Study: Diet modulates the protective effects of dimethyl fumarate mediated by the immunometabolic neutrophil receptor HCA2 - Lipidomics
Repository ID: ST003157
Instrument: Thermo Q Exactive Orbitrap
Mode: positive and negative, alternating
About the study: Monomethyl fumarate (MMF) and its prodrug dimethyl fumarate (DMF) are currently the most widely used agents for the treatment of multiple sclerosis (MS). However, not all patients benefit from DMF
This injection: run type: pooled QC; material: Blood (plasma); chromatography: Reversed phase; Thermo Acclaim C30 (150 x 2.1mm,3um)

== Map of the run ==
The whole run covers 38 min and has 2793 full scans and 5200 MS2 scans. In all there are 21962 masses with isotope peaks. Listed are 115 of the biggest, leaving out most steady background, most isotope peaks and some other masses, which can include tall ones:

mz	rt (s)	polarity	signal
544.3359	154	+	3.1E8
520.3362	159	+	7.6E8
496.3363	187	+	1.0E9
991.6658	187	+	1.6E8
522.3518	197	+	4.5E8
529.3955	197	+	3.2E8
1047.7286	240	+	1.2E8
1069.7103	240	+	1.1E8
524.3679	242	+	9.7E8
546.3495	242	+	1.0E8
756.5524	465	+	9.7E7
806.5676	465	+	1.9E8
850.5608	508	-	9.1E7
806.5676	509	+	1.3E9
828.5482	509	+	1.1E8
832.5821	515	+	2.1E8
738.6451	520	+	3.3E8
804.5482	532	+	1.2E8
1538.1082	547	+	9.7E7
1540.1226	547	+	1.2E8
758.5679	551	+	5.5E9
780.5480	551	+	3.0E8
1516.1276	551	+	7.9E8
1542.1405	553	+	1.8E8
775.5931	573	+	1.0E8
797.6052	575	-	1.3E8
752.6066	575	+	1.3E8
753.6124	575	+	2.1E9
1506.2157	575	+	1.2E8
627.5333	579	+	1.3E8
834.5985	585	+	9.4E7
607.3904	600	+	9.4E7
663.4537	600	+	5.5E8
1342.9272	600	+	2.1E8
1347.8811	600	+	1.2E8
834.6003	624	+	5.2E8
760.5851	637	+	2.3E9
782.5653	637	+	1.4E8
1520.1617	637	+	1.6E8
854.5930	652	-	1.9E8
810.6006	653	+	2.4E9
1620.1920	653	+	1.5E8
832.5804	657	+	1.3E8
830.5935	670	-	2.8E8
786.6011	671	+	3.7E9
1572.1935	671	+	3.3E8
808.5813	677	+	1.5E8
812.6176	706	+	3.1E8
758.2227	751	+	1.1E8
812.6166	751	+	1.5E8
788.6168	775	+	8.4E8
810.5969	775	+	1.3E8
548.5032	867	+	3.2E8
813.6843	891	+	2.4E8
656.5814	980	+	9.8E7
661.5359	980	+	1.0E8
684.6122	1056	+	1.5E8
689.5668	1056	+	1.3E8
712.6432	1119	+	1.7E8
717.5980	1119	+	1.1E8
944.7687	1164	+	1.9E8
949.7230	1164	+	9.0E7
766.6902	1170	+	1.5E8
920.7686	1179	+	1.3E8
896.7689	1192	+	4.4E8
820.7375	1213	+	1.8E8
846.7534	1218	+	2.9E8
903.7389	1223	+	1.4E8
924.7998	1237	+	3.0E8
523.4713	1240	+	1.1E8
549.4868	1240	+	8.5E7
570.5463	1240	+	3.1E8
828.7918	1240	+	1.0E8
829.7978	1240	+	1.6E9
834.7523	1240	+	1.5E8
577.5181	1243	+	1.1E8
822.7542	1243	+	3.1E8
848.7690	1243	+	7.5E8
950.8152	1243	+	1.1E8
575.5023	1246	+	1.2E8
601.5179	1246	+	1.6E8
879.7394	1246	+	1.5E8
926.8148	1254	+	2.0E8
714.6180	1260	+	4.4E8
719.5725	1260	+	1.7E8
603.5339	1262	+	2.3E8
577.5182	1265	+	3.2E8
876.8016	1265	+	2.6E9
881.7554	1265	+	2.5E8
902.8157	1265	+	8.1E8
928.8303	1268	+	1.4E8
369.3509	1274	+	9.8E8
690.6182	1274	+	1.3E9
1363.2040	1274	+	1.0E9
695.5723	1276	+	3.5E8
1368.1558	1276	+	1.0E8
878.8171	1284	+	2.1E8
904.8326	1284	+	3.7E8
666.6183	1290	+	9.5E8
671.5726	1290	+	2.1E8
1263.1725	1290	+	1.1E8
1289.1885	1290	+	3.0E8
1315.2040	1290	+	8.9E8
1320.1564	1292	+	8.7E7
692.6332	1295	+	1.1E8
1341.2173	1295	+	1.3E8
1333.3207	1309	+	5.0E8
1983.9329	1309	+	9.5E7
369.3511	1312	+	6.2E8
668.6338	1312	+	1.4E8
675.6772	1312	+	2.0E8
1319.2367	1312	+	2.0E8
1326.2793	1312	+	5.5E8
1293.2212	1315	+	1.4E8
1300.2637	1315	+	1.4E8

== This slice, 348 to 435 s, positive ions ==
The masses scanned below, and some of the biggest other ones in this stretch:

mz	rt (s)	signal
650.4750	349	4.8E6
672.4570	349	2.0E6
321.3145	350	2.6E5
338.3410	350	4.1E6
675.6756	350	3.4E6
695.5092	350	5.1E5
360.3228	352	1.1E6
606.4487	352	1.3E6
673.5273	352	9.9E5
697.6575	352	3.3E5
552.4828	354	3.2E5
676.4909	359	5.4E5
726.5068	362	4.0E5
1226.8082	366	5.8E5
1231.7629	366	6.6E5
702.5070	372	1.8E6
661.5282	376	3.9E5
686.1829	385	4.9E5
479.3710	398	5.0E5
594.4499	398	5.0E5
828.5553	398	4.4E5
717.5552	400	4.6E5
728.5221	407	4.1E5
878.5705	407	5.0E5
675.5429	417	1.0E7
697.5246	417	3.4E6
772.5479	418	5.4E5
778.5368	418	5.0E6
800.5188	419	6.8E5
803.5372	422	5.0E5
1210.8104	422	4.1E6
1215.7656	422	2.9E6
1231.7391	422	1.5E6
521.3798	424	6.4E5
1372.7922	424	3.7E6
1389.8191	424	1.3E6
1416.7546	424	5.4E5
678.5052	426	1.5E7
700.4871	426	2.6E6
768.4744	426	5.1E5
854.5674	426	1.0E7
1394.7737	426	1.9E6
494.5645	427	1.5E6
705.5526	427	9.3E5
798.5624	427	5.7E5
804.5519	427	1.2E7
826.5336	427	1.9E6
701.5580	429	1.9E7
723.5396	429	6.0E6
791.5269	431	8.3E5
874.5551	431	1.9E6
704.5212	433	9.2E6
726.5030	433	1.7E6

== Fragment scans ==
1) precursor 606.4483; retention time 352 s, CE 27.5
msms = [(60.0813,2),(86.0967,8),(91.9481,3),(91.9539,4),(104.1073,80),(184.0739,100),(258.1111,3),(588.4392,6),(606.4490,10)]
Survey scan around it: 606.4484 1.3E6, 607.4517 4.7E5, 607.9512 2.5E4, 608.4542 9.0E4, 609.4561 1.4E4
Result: LPC 24:1, C32H64NO7P, [M+H]+; lysophosphatidylcholine by its class-specific fragments.
Fragment ions:
606.4490 = precursor
588.4392 = C32H63NO6P+ (loss of H2O)
184.0739 = C5H15NO4P+
104.1073 = C5H14NO+
86.0967 = C5H12N+

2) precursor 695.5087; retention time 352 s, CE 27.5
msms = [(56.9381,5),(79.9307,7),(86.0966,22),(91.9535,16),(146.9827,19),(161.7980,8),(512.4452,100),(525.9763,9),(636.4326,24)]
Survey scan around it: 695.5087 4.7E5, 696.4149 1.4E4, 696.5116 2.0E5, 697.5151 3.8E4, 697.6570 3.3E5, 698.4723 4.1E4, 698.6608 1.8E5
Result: Likely formula C37H73N2O6P ([M+Na]+, ion C37H73N2NaO6P+). Likely class: Sphingolipids. This scan alone may not settle the call.
Fragment ions:
146.9827 = C2H5NaO4P+
86.0966 = C5H12N+

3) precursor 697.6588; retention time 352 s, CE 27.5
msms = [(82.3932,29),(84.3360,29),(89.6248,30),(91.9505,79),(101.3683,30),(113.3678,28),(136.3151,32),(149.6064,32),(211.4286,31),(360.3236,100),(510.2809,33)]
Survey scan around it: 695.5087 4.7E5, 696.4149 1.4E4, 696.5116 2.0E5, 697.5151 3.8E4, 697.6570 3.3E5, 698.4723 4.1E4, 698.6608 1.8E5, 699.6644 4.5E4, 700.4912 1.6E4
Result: The ion is C44H86N2NaO2+. Another ion of the same compound would help confirm this. Some main peaks are unassigned, so the spectrum may be mixed.

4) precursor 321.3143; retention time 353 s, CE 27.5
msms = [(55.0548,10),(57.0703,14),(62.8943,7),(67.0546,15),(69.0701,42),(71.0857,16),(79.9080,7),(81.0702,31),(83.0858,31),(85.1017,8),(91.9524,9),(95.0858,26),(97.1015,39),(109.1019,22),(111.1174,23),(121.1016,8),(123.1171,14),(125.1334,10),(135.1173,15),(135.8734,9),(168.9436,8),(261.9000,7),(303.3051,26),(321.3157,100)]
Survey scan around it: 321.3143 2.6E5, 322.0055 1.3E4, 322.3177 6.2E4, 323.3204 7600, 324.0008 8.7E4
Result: The ion is C22H41O+. Likely class: Fatty Acyls.
Fragment ions:
321.3157 = precursor
303.3051 = C22H39+ (loss of H2O)
135.1173 = C10H15+
125.1334 = C9H17+
123.1171 = C9H15+
121.1016 = C9H13+
111.1174 = C8H15+
109.1019 = C8H13+
97.1015 = C7H13+
95.0858 = C7H11+
85.1017 = C6H13+
83.0858 = C6H11+
81.0702 = C6H9+
71.0857 = C5H11+
69.0701 = C5H9+
67.0546 = C5H7+
57.0703 = C4H9+
55.0548 = C4H7+

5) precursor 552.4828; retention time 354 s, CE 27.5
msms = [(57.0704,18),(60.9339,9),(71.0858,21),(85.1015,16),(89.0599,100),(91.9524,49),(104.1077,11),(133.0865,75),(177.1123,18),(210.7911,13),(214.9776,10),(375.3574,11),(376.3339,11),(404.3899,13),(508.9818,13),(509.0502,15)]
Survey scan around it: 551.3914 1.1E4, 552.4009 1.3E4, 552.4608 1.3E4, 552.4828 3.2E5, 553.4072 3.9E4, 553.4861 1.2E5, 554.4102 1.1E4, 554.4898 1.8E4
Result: Likely formula C30H62O7 ([M+NH4]+, ion C30H66NO7+). Likely class: Organooxygen compounds.
Fragment ions:
404.3899 = C27H50NO+
85.1015 = C6H13+
71.0858 = C5H11+
57.0704 = C4H9+
Possible structures for C30H62O7 [M+NH4]+ (probability):
CCCCCCCCCCCCCCCCCCOCCOCCOCCOCCOCCOCCO: 0.46
not listed: 0.54

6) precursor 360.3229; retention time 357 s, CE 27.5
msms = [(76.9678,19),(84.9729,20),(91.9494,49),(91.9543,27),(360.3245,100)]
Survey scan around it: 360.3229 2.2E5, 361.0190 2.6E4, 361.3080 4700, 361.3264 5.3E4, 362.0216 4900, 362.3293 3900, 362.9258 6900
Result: The ion is C22H43NNaO+. Another ion of the same compound would help confirm this. Some main peaks are unassigned, so the spectrum may be mixed.

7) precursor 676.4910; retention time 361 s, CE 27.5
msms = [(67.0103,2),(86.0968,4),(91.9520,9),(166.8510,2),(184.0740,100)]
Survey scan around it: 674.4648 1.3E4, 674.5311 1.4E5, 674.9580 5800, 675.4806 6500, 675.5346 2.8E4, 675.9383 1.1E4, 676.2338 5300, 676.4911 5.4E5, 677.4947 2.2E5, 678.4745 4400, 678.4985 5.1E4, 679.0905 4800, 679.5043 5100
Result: Level 3: PC 28:1 | C36H70NO8P | [M+H]+.
Fragment ions:
184.0740 = C5H15NO4P+
86.0968 = C5H12N+

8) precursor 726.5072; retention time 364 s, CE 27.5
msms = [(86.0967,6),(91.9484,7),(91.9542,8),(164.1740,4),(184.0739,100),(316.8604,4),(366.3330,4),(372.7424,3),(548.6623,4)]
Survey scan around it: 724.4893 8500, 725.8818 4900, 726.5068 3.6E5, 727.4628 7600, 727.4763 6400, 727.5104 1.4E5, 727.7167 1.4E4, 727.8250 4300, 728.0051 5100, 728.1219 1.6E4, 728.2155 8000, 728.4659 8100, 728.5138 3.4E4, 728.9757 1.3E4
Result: Level 3: PC 32:4 | C40H72NO8P | [M+H]+.
Fragment ions:
184.0739 = C5H15NO4P+
86.0967 = C5H12N+

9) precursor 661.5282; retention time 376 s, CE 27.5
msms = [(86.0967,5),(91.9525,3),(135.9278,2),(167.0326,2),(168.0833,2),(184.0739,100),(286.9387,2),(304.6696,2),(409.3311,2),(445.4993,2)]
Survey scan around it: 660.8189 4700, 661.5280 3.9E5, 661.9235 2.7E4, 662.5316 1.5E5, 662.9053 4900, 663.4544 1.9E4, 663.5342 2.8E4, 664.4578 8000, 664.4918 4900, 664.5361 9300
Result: [M+H]+ of SM 31:1;O2, C36H73N2O6P (rule-based lipid annotation). Only the total of carbons and double bonds is known.
Fragment ions:
184.0739 = C5H15NO4P+
86.0967 = C5H12N+

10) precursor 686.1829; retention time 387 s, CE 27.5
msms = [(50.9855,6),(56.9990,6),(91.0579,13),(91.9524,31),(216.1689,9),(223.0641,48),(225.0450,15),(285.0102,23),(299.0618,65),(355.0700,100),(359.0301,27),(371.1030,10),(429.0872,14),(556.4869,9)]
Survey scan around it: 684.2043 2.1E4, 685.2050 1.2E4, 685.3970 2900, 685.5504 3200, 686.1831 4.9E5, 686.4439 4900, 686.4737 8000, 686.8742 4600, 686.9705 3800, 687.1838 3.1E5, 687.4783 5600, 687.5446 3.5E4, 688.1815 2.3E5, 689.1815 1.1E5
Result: Likely siloxane background ion.

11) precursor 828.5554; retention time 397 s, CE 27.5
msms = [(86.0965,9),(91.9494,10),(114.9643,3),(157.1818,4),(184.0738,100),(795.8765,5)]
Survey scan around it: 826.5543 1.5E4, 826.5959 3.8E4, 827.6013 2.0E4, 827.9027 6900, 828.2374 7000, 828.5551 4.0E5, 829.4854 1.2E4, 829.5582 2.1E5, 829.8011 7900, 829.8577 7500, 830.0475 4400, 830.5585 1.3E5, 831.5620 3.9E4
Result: Lipid: PC 40:9 (C48H78NO8P, [M+H]+).
Fragment ions:
184.0738 = C5H15NO4P+
86.0965 = C5H12N+

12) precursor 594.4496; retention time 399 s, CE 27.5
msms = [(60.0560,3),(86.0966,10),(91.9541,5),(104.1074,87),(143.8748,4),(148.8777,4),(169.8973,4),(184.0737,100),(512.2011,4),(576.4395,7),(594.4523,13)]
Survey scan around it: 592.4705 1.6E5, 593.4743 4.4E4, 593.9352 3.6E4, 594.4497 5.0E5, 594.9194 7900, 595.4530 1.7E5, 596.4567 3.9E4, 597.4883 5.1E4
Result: LPC 23:0, C31H64NO7P, [M+H]+; lysophosphatidylcholine by its class-specific fragments.
Fragment ions:
594.4523 = precursor
576.4395 = C31H63NO6P+ (loss of H2O)
184.0737 = C5H15NO4P+
104.1074 = C5H14NO+
86.0966 = C5H12N+

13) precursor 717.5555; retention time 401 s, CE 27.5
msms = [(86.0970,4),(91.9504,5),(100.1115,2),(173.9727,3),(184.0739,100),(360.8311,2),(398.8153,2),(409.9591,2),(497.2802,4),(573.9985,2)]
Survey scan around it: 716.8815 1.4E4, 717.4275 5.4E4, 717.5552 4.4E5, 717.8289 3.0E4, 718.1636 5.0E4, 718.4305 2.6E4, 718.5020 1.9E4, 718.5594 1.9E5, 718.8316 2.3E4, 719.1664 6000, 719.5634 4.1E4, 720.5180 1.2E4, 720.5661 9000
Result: Likely formula C39H77N2O7P ([M+H]+, ion C39H78N2O7P+). This scan alone may not settle the call.
Fragment ions:
184.0739 = C5H15NO4P+

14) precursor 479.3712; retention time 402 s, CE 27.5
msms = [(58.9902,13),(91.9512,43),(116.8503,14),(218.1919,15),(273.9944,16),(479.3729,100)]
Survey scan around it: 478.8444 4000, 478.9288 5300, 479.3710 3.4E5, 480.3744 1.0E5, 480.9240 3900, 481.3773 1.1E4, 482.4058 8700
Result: The ion is C27H52NaO5+. This scan alone may not settle the call.

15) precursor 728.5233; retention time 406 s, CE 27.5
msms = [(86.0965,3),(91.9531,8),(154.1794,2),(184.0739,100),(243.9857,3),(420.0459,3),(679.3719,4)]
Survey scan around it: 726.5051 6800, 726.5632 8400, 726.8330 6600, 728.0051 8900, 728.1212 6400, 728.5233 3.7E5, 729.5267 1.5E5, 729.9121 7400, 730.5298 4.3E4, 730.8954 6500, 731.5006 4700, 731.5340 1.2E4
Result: [M+H]+ of PC 32:3, C40H74NO8P (rule-based lipid annotation).
Fragment ions:
184.0739 = C5H15NO4P+

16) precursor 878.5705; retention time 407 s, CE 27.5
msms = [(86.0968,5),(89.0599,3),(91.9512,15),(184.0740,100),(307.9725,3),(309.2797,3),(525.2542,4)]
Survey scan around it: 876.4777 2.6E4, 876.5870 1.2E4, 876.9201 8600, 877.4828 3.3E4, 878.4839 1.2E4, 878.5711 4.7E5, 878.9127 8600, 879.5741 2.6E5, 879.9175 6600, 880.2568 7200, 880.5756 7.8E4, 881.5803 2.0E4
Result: Fragments are those of a phosphatidylcholine. Mass fits PC 44:12, C52H80NO8P, as [M+H]+. Only the total of carbons and double bonds is known.
Fragment ions:
184.0740 = C5H15NO4P+
86.0968 = C5H12N+

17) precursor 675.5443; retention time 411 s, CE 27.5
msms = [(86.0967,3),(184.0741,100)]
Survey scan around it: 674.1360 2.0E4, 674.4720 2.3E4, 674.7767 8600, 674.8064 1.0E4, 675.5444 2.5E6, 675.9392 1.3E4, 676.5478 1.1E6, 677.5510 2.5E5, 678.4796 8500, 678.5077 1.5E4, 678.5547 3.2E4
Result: Likely formula C37H75N2O6P ([M+H]+, ion C37H76N2O6P+).
Fragment ions:
184.0741 = C5H15NO4P+

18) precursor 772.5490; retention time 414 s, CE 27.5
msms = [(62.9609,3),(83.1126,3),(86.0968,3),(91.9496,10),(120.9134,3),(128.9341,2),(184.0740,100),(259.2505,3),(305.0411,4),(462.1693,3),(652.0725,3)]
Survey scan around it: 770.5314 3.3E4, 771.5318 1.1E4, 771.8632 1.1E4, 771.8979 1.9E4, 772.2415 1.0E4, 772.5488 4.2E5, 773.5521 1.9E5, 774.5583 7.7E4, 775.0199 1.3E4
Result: Tentatively the lipid PC 34:3;O (C42H78NO9P, [M+H]+). This scan alone may not settle the call.
Fragment ions:
184.0740 = C5H15NO4P+

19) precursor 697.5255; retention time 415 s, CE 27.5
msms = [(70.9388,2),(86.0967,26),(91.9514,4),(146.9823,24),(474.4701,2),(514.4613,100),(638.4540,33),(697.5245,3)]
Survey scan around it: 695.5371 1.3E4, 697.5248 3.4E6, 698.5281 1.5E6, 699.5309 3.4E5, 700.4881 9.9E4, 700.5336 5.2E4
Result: Comes out with scan 17, and the two masses fit one molecule, C37H75N2O6P, as [M+H]+ there and [M+Na]+ here. Lipid SM 32:1;O2 (C37H75N2O6P, [M+Na]+); chains and positions are not fixed.
Fragment ions:
697.5245 = precursor
638.4540 = C34H66NNaO6P+ (loss of C3H9N)
146.9823 = C2H5NaO4P+
86.0967 = C5H12N+

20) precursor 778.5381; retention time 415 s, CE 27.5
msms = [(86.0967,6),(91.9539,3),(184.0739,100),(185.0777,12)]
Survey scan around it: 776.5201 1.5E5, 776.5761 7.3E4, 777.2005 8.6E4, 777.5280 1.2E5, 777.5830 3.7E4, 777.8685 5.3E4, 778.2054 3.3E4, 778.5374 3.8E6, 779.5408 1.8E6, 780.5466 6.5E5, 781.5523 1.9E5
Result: [M+H]+ of PC 36:6, C44H76NO8P (rule-based lipid annotation).
Fragment ions:
184.0739 = C5H15NO4P+
86.0967 = C5H12N+

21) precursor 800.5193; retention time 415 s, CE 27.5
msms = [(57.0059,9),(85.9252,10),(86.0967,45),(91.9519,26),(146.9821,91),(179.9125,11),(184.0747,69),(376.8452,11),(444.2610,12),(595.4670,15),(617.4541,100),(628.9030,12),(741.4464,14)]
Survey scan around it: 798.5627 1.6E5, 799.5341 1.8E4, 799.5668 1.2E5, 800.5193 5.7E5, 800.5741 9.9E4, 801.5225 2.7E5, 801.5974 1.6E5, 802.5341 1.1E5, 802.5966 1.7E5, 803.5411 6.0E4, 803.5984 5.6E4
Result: Appears at about the same time as scan 20, and the two masses fit one molecule, C44H76NO8P, as [M+H]+ there and [M+Na]+ here. That would make the ion C44H76NNaO8P+.
Fragment ions:
741.4464 = C41H67NaO8P+ (loss of C3H9N)
146.9821 = C2H5NaO4P+
86.0967 = C5H12N+

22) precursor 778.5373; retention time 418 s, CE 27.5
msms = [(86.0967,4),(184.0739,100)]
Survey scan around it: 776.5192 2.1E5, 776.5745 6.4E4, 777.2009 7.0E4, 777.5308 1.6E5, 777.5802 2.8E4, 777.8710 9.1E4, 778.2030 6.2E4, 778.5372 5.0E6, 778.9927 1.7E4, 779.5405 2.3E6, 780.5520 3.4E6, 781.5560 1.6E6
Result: Likely formula C44H76NO8P ([M+H]+, ion C44H77NO8P+). Likely class: Glycerophospholipids.
Fragment ions:
184.0739 = C5H15NO4P+
86.0967 = C5H12N+

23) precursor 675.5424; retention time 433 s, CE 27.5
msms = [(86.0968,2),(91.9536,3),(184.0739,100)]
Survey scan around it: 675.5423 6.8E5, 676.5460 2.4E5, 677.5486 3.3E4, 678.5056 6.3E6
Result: This mass peaks at the same time as that of scan 19, and together they fit one molecule, C37H75N2O6P, as [M+Na]+ there and [M+H]+ here. Fragments are those of a sphingomyelin. Mass fits SM 32:1;O2, C37H75N2O6P, as [M+H]+. Only the total of carbons and double bonds is known.
Fragment ions:
184.0739 = C5H15NO4P+

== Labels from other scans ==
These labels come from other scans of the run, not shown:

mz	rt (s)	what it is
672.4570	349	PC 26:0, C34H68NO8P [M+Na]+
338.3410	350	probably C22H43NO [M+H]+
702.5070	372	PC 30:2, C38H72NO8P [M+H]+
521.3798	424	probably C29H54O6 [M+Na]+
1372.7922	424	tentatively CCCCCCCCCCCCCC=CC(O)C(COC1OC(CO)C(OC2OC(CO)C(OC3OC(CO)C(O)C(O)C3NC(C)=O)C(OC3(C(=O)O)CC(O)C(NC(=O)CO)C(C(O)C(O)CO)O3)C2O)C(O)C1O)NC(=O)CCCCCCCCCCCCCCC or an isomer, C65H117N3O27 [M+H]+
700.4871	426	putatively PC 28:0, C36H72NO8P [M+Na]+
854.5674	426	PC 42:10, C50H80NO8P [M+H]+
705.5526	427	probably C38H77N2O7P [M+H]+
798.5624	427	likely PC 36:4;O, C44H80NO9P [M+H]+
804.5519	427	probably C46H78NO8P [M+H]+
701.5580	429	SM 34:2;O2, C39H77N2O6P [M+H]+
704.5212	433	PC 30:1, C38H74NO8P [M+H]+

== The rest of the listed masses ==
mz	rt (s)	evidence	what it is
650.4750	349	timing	probably [M+H]+ of the molecule that gives 672.4570 (PC 26:0)
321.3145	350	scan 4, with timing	probably [M+H-NH3]+ of the molecule that gives 338.3410 (C22H43NO)
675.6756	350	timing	probably [2M+H]+ of the molecule that gives 338.3410 (C22H43NO)
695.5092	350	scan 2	probably C37H73N2O6P [M+Na]+
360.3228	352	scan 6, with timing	probably [M+Na]+ of the molecule that gives 338.3410 (C22H43NO)
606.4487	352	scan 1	LPC 24:1, C32H64NO7P [M+H]+
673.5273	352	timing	probably [M+H]+ of the molecule that gives 695.5092 (C37H73N2O6P)
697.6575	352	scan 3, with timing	probably [2M+Na]+ of the molecule that gives 338.3410 (C22H43NO)
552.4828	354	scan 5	probably C30H62O7 [M+NH4]+
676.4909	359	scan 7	PC 28:1, C36H70NO8P [M+H]+
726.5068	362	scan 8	PC 32:4, C40H72NO8P [M+H]+
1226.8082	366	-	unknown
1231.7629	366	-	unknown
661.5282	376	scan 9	SM 31:1;O2, C36H73N2O6P [M+H]+
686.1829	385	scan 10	probably a siloxane background ion
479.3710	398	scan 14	probably C27H52NaO5+
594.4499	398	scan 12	LPC 23:0, C31H64NO7P [M+H]+
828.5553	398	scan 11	PC 40:9, C48H78NO8P [M+H]+
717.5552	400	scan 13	probably C39H77N2O7P [M+H]+
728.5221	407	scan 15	PC 32:3, C40H74NO8P [M+H]+
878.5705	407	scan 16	PC 44:12, C52H80NO8P [M+H]+
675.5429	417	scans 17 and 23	SM 32:1;O2, C37H75N2O6P [M+H]+
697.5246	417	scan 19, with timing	probably [M+Na]+ of the molecule that gives 675.5429 (SM 32:1;O2)
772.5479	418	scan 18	tentatively PC 34:3;O, C42H78NO9P [M+H]+
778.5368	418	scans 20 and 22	PC 36:6, C44H76NO8P [M+H]+
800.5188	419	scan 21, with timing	probably [M+Na]+ of the molecule that gives 778.5368 (PC 36:6)
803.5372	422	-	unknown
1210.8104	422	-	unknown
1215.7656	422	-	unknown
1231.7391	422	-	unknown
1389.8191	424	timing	probably [M+NH4]+ of the molecule that gives 1372.7922 (C65H117N3O27)
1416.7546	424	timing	probably [M+2Na-H]+ of the molecule that gives 1372.7922 (C65H117N3O27)
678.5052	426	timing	probably [M+H]+ of the molecule that gives 700.4871 (putatively PC 28:0)
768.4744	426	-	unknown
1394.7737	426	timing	probably [M+Na]+ of the molecule that gives 1372.7922 (C65H117N3O27)
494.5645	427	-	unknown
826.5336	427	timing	probably [M+Na]+ of the molecule that gives 804.5519 (C46H78NO8P)
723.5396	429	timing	probably [M+Na]+ of the molecule that gives 701.5580 (SM 34:2;O2)
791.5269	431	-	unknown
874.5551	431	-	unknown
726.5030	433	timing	probably [M+Na]+ of the molecule that gives 704.5212 (PC 30:1)

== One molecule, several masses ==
- At 349 s, 2 masses probably come from one molecule, PC 26:0 (C34H68NO8P): 672.4570 [M+Na]+ and 650.4750 [M+H]+.
- At 350 s, 2 masses probably come from one molecule, C37H73N2O6P: 695.5092 [M+Na]+ and 673.5273 [M+H]+.
- At 350 s, 5 masses probably come from one molecule, C22H43NO: 338.3410 [M+H]+, 360.3228 [M+Na]+, 675.6756 [2M+H]+, 697.6575 [2M+Na]+ and 321.3145 [M+H-NH3]+.
- At 417 s, 2 masses probably come from one molecule, SM 32:1;O2 (C37H75N2O6P): 675.5429 [M+H]+ and 697.5246 [M+Na]+.
- At 418 s, 2 masses probably come from one molecule, PC 36:6 (C44H76NO8P): 778.5368 [M+H]+ and 800.5188 [M+Na]+.
- At 424 s, 4 masses probably come from one molecule, tentatively CCCCCCCCCCCCCC=CC(O)C(COC1OC(CO)C(OC2OC(CO)C(OC3OC(CO)C(O)C(O)C3NC(C)=O)C(OC3(C(=O)O)CC(O)C(NC(=O)CO)C(C(O)C(O)CO)O3)C2O)C(O)C1O)NC(=O)CCCCCCCCCCCCCCC or an isomer (C65H117N3O27): 1372.7922 [M+H]+, 1394.7737 [M+Na]+, 1389.8191 [M+NH4]+ and 1416.7546 [M+2Na-H]+.
- At 426 s, 2 masses probably come from one molecule, putatively PC 28:0 (C36H72NO8P): 700.4871 [M+Na]+ and 678.5052 [M+H]+.
- At 427 s, 2 masses probably come from one molecule, C46H78NO8P: 804.5519 [M+H]+ and 826.5336 [M+Na]+.
- At 429 s, 2 masses probably come from one molecule, SM 34:2;O2 (C39H77N2O6P): 701.5580 [M+H]+ and 723.5396 [M+Na]+.
- At 433 s, 2 masses probably come from one molecule, PC 30:1 (C38H74NO8P): 704.5212 [M+H]+ and 726.5030 [M+Na]+.